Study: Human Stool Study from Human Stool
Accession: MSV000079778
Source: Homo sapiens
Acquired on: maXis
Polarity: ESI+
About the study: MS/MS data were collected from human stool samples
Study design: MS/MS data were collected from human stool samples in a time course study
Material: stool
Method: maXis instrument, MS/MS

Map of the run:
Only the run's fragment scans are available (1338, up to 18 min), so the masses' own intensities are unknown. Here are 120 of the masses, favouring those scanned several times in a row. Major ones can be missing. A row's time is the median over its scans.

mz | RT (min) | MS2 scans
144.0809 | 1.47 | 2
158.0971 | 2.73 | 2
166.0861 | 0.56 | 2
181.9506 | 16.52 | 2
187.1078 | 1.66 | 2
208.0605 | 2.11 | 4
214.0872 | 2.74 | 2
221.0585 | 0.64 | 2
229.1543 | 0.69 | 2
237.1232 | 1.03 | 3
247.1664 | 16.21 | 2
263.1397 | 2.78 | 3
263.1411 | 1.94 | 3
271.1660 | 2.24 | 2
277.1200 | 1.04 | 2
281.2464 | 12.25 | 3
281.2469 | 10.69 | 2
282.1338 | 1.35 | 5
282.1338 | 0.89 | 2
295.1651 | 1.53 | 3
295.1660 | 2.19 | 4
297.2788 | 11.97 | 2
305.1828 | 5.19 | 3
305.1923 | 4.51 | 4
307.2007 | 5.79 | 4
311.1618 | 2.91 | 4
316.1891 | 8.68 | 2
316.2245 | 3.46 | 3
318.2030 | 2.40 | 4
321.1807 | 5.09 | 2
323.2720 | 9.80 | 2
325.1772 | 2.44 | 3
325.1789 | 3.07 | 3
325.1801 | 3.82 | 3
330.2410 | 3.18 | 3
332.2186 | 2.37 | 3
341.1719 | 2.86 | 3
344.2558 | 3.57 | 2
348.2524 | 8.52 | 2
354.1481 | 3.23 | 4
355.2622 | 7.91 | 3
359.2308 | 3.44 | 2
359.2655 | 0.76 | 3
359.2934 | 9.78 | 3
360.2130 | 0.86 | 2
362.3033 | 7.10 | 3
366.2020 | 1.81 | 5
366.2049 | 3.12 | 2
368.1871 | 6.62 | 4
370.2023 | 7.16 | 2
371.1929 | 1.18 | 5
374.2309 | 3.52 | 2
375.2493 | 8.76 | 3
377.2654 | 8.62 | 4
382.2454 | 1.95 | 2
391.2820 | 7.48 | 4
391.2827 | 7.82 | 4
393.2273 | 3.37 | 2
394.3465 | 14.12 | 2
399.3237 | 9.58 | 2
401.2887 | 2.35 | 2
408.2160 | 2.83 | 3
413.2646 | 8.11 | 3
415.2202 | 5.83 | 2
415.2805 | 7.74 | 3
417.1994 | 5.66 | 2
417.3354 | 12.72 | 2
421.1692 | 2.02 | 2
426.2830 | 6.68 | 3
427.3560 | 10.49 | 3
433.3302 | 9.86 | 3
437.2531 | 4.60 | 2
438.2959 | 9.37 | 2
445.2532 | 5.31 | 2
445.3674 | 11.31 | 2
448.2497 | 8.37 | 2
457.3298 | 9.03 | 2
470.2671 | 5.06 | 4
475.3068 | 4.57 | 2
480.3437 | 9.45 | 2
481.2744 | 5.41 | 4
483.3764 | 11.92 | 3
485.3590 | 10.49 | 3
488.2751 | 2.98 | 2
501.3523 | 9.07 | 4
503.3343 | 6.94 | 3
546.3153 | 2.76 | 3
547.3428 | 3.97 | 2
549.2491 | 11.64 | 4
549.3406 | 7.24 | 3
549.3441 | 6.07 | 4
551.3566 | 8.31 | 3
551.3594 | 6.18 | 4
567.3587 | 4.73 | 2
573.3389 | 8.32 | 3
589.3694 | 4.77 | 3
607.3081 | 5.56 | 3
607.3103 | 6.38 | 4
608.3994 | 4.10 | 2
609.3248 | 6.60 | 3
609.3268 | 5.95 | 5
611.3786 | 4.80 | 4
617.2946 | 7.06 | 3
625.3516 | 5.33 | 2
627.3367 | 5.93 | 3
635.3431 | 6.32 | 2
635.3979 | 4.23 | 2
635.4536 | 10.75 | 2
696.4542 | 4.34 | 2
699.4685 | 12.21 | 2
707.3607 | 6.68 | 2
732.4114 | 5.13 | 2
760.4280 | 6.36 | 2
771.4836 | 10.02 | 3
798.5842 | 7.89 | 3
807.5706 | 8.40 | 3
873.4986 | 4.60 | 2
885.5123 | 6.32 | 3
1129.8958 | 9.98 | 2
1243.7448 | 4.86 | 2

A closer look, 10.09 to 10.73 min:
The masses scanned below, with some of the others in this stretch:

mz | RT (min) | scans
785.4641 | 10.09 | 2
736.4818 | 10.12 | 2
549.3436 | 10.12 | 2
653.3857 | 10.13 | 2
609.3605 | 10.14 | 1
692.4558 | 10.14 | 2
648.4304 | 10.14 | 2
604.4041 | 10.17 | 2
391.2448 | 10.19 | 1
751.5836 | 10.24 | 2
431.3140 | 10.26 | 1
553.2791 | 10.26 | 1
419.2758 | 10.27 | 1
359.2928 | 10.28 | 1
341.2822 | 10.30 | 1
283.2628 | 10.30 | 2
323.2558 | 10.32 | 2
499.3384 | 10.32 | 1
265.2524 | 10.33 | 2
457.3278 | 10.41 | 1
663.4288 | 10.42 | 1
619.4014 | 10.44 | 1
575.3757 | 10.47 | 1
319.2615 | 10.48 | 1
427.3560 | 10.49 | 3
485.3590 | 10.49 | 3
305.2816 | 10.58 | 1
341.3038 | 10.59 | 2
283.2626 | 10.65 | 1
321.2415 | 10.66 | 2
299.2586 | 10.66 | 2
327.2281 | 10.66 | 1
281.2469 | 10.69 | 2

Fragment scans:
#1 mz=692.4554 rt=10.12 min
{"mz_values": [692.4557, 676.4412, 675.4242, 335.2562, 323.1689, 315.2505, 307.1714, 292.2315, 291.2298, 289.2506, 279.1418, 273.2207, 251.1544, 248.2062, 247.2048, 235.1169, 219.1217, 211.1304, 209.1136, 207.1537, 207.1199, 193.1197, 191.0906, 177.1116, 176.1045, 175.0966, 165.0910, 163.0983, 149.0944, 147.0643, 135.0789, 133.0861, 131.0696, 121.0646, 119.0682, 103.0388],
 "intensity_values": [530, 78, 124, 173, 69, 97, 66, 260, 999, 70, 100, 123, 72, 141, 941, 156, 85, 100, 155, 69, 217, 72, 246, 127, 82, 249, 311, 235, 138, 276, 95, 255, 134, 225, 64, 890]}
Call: The ion is C35H66NO12+. (p = 0.99).
Peak formulas, by exact mass: 103.0388 = C4H7O3+; 119.0682 = C5H11O3+; 121.0646 = C8H9O+; 131.0696 = C6H11O3+; 133.0861 = C6H13O3+; 135.0789 = C9H11O+; 147.0643 = C6H11O4+; 149.0944 = C10H13O+; 165.0910 = C10H13O2+; 175.0966 = C8H15O4+; 176.1045 = C11H14NO+; 177.1116 = C8H17O4+; 191.0906 = C8H15O5+; 193.1197 = C12H17O2+; 207.1199 = C9H19O5+; 211.1304 = C12H19O3+; 219.1217 = C10H19O5+; 235.1169 = C10H19O6+; 247.2048 = C17H27O+; 273.2207 = C19H29O+; 279.1418 = C12H23O7+; 289.2506 = C20H33O+; 291.2298 = C19H31O2+; 307.1714 = C14H27O7+; 315.2505 = C18H35O4+; 323.1689 = C14H27O8+; 335.2562 = C21H35O3+; 675.4242 = C35H63O12+ (NH3 lost); 692.4557 = C35H66NO12+ precursor

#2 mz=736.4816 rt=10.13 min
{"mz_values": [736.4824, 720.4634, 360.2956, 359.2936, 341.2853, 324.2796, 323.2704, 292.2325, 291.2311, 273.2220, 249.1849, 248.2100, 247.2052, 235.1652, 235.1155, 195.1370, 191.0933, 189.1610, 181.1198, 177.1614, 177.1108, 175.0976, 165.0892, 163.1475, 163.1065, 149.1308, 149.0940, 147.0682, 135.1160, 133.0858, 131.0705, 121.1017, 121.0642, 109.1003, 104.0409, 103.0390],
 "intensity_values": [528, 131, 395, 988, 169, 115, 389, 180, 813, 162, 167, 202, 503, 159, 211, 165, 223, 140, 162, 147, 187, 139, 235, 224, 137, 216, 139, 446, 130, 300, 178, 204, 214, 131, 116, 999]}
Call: The ion is C37H70NO13+. (p = 0.98).
Peak formulas, by exact mass: 103.0390 = C4H7O3+; 109.1003 = C8H13+; 121.0642 = C8H9O+; 121.1017 = C9H13+; 131.0705 = C6H11O3+; 133.0858 = C6H13O3+; 135.1160 = C10H15+; 149.0940 = C10H13O+; 149.1308 = C11H17+; 163.1475 = C12H19+; 165.0892 = C10H13O2+; 177.1108 = C8H17O4+; 177.1614 = C13H21+; 181.1198 = C11H17O2+; 189.1610 = C14H21+; 195.1370 = C12H19O2+; 235.1155 = C10H19O6+; 247.2052 = C17H27O+; 249.1849 = C16H25O2+; 273.2220 = C19H29O+; 291.2311 = C19H31O2+; 323.2704 = C24H35+; 359.2936 = C24H39O2+; 736.4824 = C37H70NO13+ precursor

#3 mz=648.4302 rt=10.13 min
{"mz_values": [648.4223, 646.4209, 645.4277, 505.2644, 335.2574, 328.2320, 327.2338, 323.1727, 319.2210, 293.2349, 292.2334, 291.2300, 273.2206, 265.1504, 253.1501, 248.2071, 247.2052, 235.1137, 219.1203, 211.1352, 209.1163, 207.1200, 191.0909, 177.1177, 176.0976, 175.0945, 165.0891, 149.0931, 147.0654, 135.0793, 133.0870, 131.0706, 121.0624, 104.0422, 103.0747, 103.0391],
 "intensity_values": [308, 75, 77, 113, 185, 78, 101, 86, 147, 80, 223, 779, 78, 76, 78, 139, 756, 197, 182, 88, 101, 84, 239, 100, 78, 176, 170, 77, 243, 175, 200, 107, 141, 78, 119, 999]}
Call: The ion is C33H62NO11+. (p = 0.99).
Peak formulas, by exact mass: 103.0391 = C4H7O3+; 103.0747 = C5H11O2+; 131.0706 = C6H11O3+; 135.0793 = C9H11O+; 147.0654 = C6H11O4+; 165.0891 = C10H13O2+; 175.0945 = C8H15O4+; 191.0909 = C8H15O5+; 207.1200 = C9H19O5+; 209.1163 = C12H17O3+; 219.1203 = C10H19O5+; 247.2052 = C17H27O+; 273.2206 = C19H29O+; 291.2300 = C19H31O2+; 335.2574 = C21H35O3+; 505.2644 = C24H41O11+ (C9H21N lost); 648.4223 = C33H62NO11+ precursor

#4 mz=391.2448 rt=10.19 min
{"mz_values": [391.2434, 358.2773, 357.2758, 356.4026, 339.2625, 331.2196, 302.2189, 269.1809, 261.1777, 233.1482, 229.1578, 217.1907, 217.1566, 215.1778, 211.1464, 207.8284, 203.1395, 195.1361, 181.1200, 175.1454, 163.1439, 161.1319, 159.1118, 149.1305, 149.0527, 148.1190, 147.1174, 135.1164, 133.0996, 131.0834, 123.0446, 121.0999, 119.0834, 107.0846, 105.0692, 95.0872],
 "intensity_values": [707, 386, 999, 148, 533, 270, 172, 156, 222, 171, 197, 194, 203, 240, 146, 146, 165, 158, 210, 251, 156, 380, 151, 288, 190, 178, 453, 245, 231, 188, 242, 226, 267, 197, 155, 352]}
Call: Best ion formula, uncertain: C21H36NaO5+. A better scan would help confirm this. (p = 0.75).
Peak formulas, by exact mass: 105.0692 = C8H9+; 107.0846 = C8H11+; 121.0999 = C9H13+; 123.0446 = C7H7O2+; 133.0996 = C10H13+; 135.1164 = C10H15+; 161.1319 = C12H17+; 195.1361 = C12H19O2+ (C9H17NaO3 lost); 203.1395 = C12H20NaO+ (C9H16O4 lost); 211.1464 = C16H19+; 215.1778 = C16H23+; 233.1482 = C13H22NaO2+ (C8H14O3 lost); 331.2196 = C19H32NaO3+ (C2H4O2 lost)

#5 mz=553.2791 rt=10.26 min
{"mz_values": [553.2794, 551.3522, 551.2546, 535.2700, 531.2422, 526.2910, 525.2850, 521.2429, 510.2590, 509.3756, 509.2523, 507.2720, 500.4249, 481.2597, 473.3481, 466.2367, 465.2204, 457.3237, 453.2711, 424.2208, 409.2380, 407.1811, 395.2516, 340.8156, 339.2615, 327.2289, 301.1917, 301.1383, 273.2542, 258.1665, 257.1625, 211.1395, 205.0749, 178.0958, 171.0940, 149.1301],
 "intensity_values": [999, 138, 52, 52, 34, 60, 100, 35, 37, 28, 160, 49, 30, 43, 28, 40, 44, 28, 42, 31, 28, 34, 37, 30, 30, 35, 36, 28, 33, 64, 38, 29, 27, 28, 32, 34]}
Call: Neutral losses: H2O to 535.2700, CO to 525.2850, CH2O2 to 507.2720. No confident formula. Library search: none.

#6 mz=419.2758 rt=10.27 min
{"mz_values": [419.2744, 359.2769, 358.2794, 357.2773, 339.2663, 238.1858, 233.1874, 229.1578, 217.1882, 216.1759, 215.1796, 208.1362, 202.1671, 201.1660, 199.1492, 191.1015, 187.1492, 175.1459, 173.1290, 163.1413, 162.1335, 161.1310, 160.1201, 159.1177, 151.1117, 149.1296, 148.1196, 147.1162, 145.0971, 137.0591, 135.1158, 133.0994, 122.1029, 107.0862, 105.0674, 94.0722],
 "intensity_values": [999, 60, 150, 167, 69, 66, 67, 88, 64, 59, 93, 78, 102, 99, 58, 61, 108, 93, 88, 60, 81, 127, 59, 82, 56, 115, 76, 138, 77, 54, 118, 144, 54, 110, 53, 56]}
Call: Best ion formula, uncertain: C25H39O5+.

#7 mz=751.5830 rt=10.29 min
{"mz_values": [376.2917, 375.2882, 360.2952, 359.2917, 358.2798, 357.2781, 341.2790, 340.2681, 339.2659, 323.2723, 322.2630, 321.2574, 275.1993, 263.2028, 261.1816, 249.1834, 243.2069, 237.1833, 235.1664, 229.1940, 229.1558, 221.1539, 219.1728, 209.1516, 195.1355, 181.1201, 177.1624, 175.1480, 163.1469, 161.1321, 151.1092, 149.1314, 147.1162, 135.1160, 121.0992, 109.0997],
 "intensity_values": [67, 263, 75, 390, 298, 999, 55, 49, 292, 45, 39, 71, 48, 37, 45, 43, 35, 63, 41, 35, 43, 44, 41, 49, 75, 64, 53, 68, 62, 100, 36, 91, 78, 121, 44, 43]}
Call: Ion C48H79O6+, likely [M+H]+ of C48H78O6; structure open. (p = 0.82).
Chance of each structure for C48H78O6 [M+H]+: CC(CCC(=O)O)C1CCC2C3CCC4CC(OC(=O)CCC(C)C5CCC6C7CC(O)C8CC(O)CCC8(C)C7CCC56C)CCC4(C)C3CCC12C, p=0.12; CC(CCC(=O)OC1CCC2(C)C(CCC3C2CC(O)C2(C)C(C(C)CCC(=O)O)CCC32)C1)C1CCC2C3CCC4CC(O)CCC4(C)C3CCC12C, p=0.09; CC(CCC(=O)O)C1CCC2C3CCC4CC(OC(=O)CCC(C)C5CCC6C7CCC8CC(O)CCC8(C)C7CC(O)C56C)CCC4(C)C3CCC12C, p=0.08; CC(CCC(=O)OC1CCC2(C)C(C1)CC(O)C1C2CCC2(C)C(C(C)CCC(=O)O)CCC12)C1CCC2C3CCC4CC(O)CCC4(C)C3CCC12C (in silico), p=0.06; CC(CCC(=O)O)C1CCC2C3CCC4CC(OC(=O)CCC(C)C5CCC6C7C(O)CC8CC(O)CCC8(C)C7CCC56C)CCC4(C)C3CCC12C, p=0.05; none of these, p=0.60
Peak formulas, by exact mass: 109.0997 = C8H13+; 121.0992 = C9H13+; 135.1160 = C10H15+; 147.1162 = C11H15+; 149.1314 = C11H17+; 161.1321 = C12H17+; 163.1469 = C12H19+; 175.1480 = C13H19+; 177.1624 = C13H21+; 181.1201 = C11H17O2+; 195.1355 = C12H19O2+; 209.1516 = C13H21O2+; 219.1728 = C15H23O+; 221.1539 = C14H21O2+; 229.1558 = C16H21O+; 235.1664 = C15H23O2+; 237.1833 = C15H25O2+; 249.1834 = C16H25O2+; 261.1816 = C17H25O2+; 275.1993 = C18H27O2+; 321.2574 = C24H33+; 323.2723 = C24H35+; 339.2659 = C24H35O+; 341.2790 = C24H37O+; 357.2781 = C24H37O2+; 359.2917 = C24H39O2+; 375.2882 = C24H39O3+

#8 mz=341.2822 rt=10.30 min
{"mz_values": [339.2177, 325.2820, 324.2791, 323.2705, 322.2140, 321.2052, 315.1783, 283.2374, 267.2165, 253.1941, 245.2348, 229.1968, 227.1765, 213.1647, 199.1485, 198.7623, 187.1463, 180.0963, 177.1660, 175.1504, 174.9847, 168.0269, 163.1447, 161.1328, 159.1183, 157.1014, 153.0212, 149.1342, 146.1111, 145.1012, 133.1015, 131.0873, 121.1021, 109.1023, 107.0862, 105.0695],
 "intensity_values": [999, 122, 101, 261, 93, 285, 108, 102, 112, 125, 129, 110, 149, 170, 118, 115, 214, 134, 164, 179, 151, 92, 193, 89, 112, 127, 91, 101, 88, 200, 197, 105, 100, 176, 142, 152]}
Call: The ion is C24H37O+. Some main peaks are unassigned, so the spectrum may be mixed.

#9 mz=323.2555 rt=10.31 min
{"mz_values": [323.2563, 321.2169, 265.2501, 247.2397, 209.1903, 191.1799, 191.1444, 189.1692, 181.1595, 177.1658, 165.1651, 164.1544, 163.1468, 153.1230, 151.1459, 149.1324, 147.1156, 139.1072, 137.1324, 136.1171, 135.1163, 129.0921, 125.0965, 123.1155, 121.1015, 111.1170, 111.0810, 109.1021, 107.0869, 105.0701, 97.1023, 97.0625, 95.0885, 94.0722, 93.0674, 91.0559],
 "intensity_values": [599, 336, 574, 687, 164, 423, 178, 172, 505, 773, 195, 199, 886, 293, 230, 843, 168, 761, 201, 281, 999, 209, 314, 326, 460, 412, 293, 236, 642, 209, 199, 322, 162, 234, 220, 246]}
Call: Best ion formula, uncertain: C20H35O3+. (p = 0.89).
Peak formulas, by exact mass: 105.0701 = C8H9+; 111.0810 = C7H11O+; 111.1170 = C8H15+; 121.1015 = C9H13+; 123.1155 = C9H15+; 125.0965 = C8H13O+ (C12H22O2 lost); 135.1163 = C10H15+ (C10H20O3 lost); 137.1324 = C10H17+ (C10H18O3 lost); 147.1156 = C11H15+ (C9H20O3 lost); 149.1324 = C11H17+ (C9H18O3 lost); 151.1459 = C11H19+ (C9H16O3 lost); 163.1468 = C12H19+ (C8H16O3 lost); 209.1903 = C14H25O+ (C6H10O2 lost); 247.2397 = C18H31+ (C2H4O3 lost); 265.2501 = C18H33O+ (C2H2O2 lost); 323.2563 = C20H35O3+ precursor

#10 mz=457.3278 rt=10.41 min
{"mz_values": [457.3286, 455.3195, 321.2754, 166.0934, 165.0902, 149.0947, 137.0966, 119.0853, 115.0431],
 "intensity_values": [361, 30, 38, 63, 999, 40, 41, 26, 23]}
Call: Best ion formula, uncertain: C29H45O4+. A better scan would help confirm this. (p = 0.78).
Peak formulas, by exact mass: 137.0966 = C9H13O+; 165.0902 = C10H13O2+; 457.3286 = C29H45O4+ precursor

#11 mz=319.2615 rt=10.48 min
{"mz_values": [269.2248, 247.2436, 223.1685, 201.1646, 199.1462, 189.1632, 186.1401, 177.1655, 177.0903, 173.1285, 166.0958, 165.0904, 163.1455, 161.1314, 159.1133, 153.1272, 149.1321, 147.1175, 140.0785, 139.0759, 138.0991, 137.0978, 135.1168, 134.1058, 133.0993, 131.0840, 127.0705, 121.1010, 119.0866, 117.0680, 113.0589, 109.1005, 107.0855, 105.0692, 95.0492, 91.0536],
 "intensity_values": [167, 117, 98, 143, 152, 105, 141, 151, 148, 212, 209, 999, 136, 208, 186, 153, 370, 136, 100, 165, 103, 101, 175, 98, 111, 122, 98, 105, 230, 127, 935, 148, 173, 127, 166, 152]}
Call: Best ion formula, uncertain: C21H35O2+. (p = 0.84).
Chance of each structure for C21H34O2 [M+H]+: 3alpha-hydroxy-5alpha-pregnan-20-one, CC(=O)C1CCC2C3CCC4CC(O)CCC4(C)C3CCC12C, p=0.25; CC(=O)OC1CCC2C3CCC4CCCCC4(C)C3CCC12C, p=0.07; none of these, p=0.68
Peak formulas, by exact mass: 91.0536 = C7H7+; 95.0492 = C6H7O+; 105.0692 = C8H9+; 107.0855 = C8H11+; 109.1005 = C8H13+; 113.0589 = C6H9O2+; 117.0680 = C9H9+; 121.1010 = C9H13+ (C12H22O2 lost); 131.0840 = C10H11+ (C11H24O2 lost); 133.0993 = C10H13+ (C11H22O2 lost); 135.1168 = C10H15+ (C11H20O2 lost); 139.0759 = C8H11O2+ (C13H24 lost); 149.1321 = C11H17+ (C10H18O2 lost); 153.1272 = C10H17O+ (C11H18O lost); 161.1314 = C12H17+ (C9H18O2 lost); 165.0904 = C10H13O2+ (C11H22 lost); 177.0903 = C11H13O2+ (C10H22 lost); 189.1632 = C14H21+ (C7H14O2 lost); 223.1685 = C14H23O2+ (C7H12 lost); 269.2248 = C20H29+

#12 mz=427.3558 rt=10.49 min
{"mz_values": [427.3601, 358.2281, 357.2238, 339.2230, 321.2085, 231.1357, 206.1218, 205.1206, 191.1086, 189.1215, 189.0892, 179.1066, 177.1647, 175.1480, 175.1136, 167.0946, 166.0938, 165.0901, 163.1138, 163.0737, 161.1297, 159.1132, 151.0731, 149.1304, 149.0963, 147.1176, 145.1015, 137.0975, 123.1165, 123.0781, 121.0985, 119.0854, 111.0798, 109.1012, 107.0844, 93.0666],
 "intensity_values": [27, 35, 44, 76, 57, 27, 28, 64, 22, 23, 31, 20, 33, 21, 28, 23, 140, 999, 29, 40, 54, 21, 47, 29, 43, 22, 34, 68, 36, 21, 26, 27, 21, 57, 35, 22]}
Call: Best ion formula, uncertain: C29H47O2+. (p = 0.75).
Chance of each structure for C29H46O2 [M+H]+: CC(C)=CCCC(C)=CCCC(C)CCCC1(C)CCc2c(C)c(O)c(C)c(C)c2O1, p=0.45; CC(C)=CCCC(C)=CCCC(C)=CCCC(C)CCc1c(C)c(O)c(C)c(C)c1O, p=0.04; none of these, p=0.51
Peak formulas, by exact mass: 109.1012 = C8H13+; 149.0963 = C10H13O+; 151.0731 = C9H11O2+; 165.0901 = C10H13O2+; 205.1206 = C13H17O2+

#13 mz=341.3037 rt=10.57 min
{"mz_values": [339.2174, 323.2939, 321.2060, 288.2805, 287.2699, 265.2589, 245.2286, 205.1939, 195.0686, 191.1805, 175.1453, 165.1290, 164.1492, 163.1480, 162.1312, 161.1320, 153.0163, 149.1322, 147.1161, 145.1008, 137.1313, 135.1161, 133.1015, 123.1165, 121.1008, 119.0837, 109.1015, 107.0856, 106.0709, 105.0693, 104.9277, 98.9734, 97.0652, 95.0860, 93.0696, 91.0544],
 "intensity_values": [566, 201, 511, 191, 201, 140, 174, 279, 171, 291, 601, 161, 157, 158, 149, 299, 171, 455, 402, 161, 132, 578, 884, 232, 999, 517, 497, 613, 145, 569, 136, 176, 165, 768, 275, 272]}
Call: Ion C21H41O3+, likely [M+H]+ of C21H40O3; structure open. (p = 0.87).
Peak formulas, by exact mass: 91.0544 = C7H7+; 93.0696 = C7H9+; 95.0860 = C7H11+; 97.0652 = C6H9O+; 105.0693 = C8H9+; 107.0856 = C8H11+; 109.1015 = C8H13+; 119.0837 = C9H11+; 121.1008 = C9H13+; 123.1165 = C9H15+; 133.1015 = C10H13+; 135.1161 = C10H15+; 137.1313 = C10H17+; 145.1008 = C11H13+; 147.1161 = C11H15+; 149.1322 = C11H17+; 161.1320 = C12H17+; 163.1480 = C12H19+; 287.2699 = C21H35+ (3 H2O lost); 323.2939 = C21H39O2+ (H2O lost)

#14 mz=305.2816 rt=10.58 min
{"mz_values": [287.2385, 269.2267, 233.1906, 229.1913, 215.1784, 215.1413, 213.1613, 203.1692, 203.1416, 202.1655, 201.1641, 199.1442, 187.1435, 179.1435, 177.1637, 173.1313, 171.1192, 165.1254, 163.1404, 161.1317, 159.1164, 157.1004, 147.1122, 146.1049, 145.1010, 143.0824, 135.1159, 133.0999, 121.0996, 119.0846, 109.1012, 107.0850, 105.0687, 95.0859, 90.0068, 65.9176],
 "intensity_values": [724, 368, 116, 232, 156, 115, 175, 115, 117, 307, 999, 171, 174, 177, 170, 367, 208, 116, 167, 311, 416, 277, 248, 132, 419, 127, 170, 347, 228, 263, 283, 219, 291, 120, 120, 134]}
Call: Best ion formula, uncertain: C21H37O+. Another ion of the same compound would help confirm this. Some main peaks are unassigned, so the spectrum may be mixed.

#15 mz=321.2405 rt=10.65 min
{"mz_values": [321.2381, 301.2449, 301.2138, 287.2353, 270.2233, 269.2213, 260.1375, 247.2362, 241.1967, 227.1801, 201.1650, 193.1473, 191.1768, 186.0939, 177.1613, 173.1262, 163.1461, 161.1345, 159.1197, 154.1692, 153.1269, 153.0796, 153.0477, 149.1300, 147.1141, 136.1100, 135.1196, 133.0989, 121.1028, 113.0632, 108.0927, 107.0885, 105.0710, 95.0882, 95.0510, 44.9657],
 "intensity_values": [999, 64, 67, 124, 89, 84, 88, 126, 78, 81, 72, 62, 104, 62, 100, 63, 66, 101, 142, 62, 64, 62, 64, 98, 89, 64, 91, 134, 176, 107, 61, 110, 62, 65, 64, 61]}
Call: Best ion formula, uncertain: C18H34NaO3+. Another ion of the same compound would help confirm this.

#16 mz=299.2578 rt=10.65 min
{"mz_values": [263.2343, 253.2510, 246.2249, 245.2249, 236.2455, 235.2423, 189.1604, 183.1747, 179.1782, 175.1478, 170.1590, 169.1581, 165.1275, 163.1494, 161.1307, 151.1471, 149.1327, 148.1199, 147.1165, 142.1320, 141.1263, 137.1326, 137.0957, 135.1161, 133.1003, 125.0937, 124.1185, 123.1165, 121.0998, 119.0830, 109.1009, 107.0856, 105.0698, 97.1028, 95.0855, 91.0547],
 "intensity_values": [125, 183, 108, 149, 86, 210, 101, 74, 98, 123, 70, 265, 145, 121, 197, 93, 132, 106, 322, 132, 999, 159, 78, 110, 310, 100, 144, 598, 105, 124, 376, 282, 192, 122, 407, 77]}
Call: Best ion formula, uncertain: C18H35O3+. (p = 0.90). Class: Fatty Acyls.
Peak formulas, by exact mass: 91.0547 = C7H7+; 95.0855 = C7H11+; 105.0698 = C8H9+; 107.0856 = C8H11+; 109.1009 = C8H13+ (C10H22O3 lost); 121.0998 = C9H13+; 123.1165 = C9H15+ (C9H20O3 lost); 133.1003 = C10H13+; 135.1161 = C10H15+; 137.0957 = C9H13O+; 137.1326 = C10H17+ (C8H18O3 lost); 141.1263 = C9H17O+ (C9H18O2 lost); 147.1165 = C11H15+; 149.1327 = C11H17+; 151.1471 = C11H19+ (C7H16O3 lost); 161.1307 = C12H17+; 169.1581 = C11H21O+ (C7H14O2 lost); 179.1782 = C13H23+ (C5H12O3 lost); 183.1747 = C12H23O+ (C6H12O2 lost); 235.2423 = C17H31+ (CH2O2 + H2O lost); 245.2249 = C18H29+ (3 H2O lost); 253.2510 = C17H33O+ (CH2O2 lost); 263.2343 = C18H31O+ (2 H2O lost)

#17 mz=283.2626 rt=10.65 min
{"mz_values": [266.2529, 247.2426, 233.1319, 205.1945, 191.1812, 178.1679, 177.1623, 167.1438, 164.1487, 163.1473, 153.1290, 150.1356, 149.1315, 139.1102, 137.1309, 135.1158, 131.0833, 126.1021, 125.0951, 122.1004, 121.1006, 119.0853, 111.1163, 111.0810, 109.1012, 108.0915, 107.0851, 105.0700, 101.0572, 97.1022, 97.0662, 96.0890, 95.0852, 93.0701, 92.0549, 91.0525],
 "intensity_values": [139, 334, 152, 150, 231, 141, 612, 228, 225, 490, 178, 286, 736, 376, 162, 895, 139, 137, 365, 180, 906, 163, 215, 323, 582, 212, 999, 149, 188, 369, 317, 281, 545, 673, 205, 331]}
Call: Best ion formula, uncertain: C18H35O2+. A better scan would help confirm this. (p = 0.82).
Peak formulas, by exact mass: 91.0525 = C7H7+; 93.0701 = C7H9+; 95.0852 = C7H11+ (C11H24O2 lost); 105.0700 = C8H9+; 107.0851 = C8H11+; 109.1012 = C8H13+ (C10H22O2 lost); 111.0810 = C7H11O+ (C11H24O lost); 111.1163 = C8H15+ (C10H20O2 lost); 119.0853 = C9H11+; 121.1006 = C9H13+; 125.0951 = C8H13O+ (C10H22O lost); 135.1158 = C10H15+; 137.1309 = C10H17+ (C8H18O2 lost); 139.1102 = C9H15O+ (C9H20O lost); 149.1315 = C11H17+; 205.1945 = C15H25+; 247.2426 = C18H31+ (2 H2O lost)

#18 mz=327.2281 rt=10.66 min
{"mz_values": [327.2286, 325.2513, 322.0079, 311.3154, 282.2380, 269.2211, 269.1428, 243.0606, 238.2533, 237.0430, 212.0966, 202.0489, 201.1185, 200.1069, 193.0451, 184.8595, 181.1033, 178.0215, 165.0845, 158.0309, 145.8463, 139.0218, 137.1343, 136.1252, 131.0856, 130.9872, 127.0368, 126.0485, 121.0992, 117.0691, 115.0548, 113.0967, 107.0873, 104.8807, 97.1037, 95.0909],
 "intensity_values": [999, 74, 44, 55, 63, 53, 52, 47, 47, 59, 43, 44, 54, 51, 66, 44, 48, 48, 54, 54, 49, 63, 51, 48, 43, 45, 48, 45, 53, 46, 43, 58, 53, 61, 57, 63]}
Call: The ion is C20H32NaO2+. Another ion of the same compound would help confirm this.

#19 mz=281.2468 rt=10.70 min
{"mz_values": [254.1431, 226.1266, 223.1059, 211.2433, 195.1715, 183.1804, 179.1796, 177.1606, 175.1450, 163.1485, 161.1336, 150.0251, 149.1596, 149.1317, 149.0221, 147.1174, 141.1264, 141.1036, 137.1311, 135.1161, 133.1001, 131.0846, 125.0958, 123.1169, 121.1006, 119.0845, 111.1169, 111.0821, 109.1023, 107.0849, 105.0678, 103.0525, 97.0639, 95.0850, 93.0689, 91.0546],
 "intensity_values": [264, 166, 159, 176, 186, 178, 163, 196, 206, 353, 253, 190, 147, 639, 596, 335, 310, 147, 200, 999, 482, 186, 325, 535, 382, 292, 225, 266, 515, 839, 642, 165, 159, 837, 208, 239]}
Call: Best ion formula, uncertain: C18H33O2+. (p = 0.76).
Peak formulas, by exact mass: 91.0546 = C7H7+; 93.0689 = C7H9+ (C11H24O2 lost); 95.0850 = C7H11+ (C11H22O2 lost); 97.0639 = C6H9O+ (C12H24O lost); 103.0525 = C8H7+; 107.0849 = C8H11+ (C10H22O2 lost); 111.1169 = C8H15+ (C10H18O2 lost); 119.0845 = C9H11+; 121.1006 = C9H13+ (C9H20O2 lost); 123.1169 = C9H15+ (C9H18O2 lost); 125.0958 = C8H13O+ (C10H20O lost); 131.0846 = C10H11+; 133.1001 = C10H13+; 135.1161 = C10H15+ (C8H18O2 lost); 137.1311 = C10H17+ (C8H16O2 lost); 141.1264 = C9H17O+ (C9H16O lost); 149.1317 = C11H17+ (C7H16O2 lost); 163.1485 = C12H19+ (C6H14O2 lost); 179.1796 = C13H23+ (C5H10O2 lost); 195.1715 = C13H23O+ (C5H10O lost)

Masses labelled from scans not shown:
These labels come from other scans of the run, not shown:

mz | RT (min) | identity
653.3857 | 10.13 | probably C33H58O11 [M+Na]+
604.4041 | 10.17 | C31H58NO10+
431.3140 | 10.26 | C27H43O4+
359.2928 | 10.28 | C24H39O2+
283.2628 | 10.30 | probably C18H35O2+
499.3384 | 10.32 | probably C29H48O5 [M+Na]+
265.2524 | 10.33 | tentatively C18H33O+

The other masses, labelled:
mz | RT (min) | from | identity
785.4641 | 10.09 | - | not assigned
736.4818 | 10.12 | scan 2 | C37H70NO13+
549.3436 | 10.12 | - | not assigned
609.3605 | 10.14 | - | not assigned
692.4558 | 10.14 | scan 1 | C35H66NO12+
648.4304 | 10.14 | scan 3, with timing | probably [M+NH4]+ of the molecule that gives 653.3857 (C33H58O11)
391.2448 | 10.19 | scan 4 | tentatively C21H36NaO5+
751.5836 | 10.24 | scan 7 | probably C48H78O6 [M+H]+
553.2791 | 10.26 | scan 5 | not assigned
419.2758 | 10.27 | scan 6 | tentatively C25H39O5+
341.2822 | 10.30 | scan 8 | probably C24H37O+ (the spectrum may be mixed)
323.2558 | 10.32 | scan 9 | tentatively C20H35O3+
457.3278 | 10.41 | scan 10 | tentatively C29H45O4+
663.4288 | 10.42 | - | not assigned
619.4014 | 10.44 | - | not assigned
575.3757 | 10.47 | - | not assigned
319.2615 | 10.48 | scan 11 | tentatively C21H35O2+
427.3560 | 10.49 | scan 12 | tentatively C29H47O2+
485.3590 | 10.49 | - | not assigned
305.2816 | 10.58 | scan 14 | tentatively C21H37O+ (the spectrum may be mixed)
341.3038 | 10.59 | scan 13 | probably C21H40O3 [M+H]+
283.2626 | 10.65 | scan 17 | tentatively C18H35O2+
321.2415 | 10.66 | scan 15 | tentatively C18H34NaO3+
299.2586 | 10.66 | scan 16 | tentatively C18H35O3+
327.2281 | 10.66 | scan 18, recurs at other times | probably C20H32NaO2+ (perhaps background, or a peak's tail)
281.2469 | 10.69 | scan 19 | tentatively C18H33O2+

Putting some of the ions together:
- At 10.13 min, 2 masses probably come from one molecule, C33H58O11: 653.3857 [M+Na]+ and 648.4304 [M+NH4]+.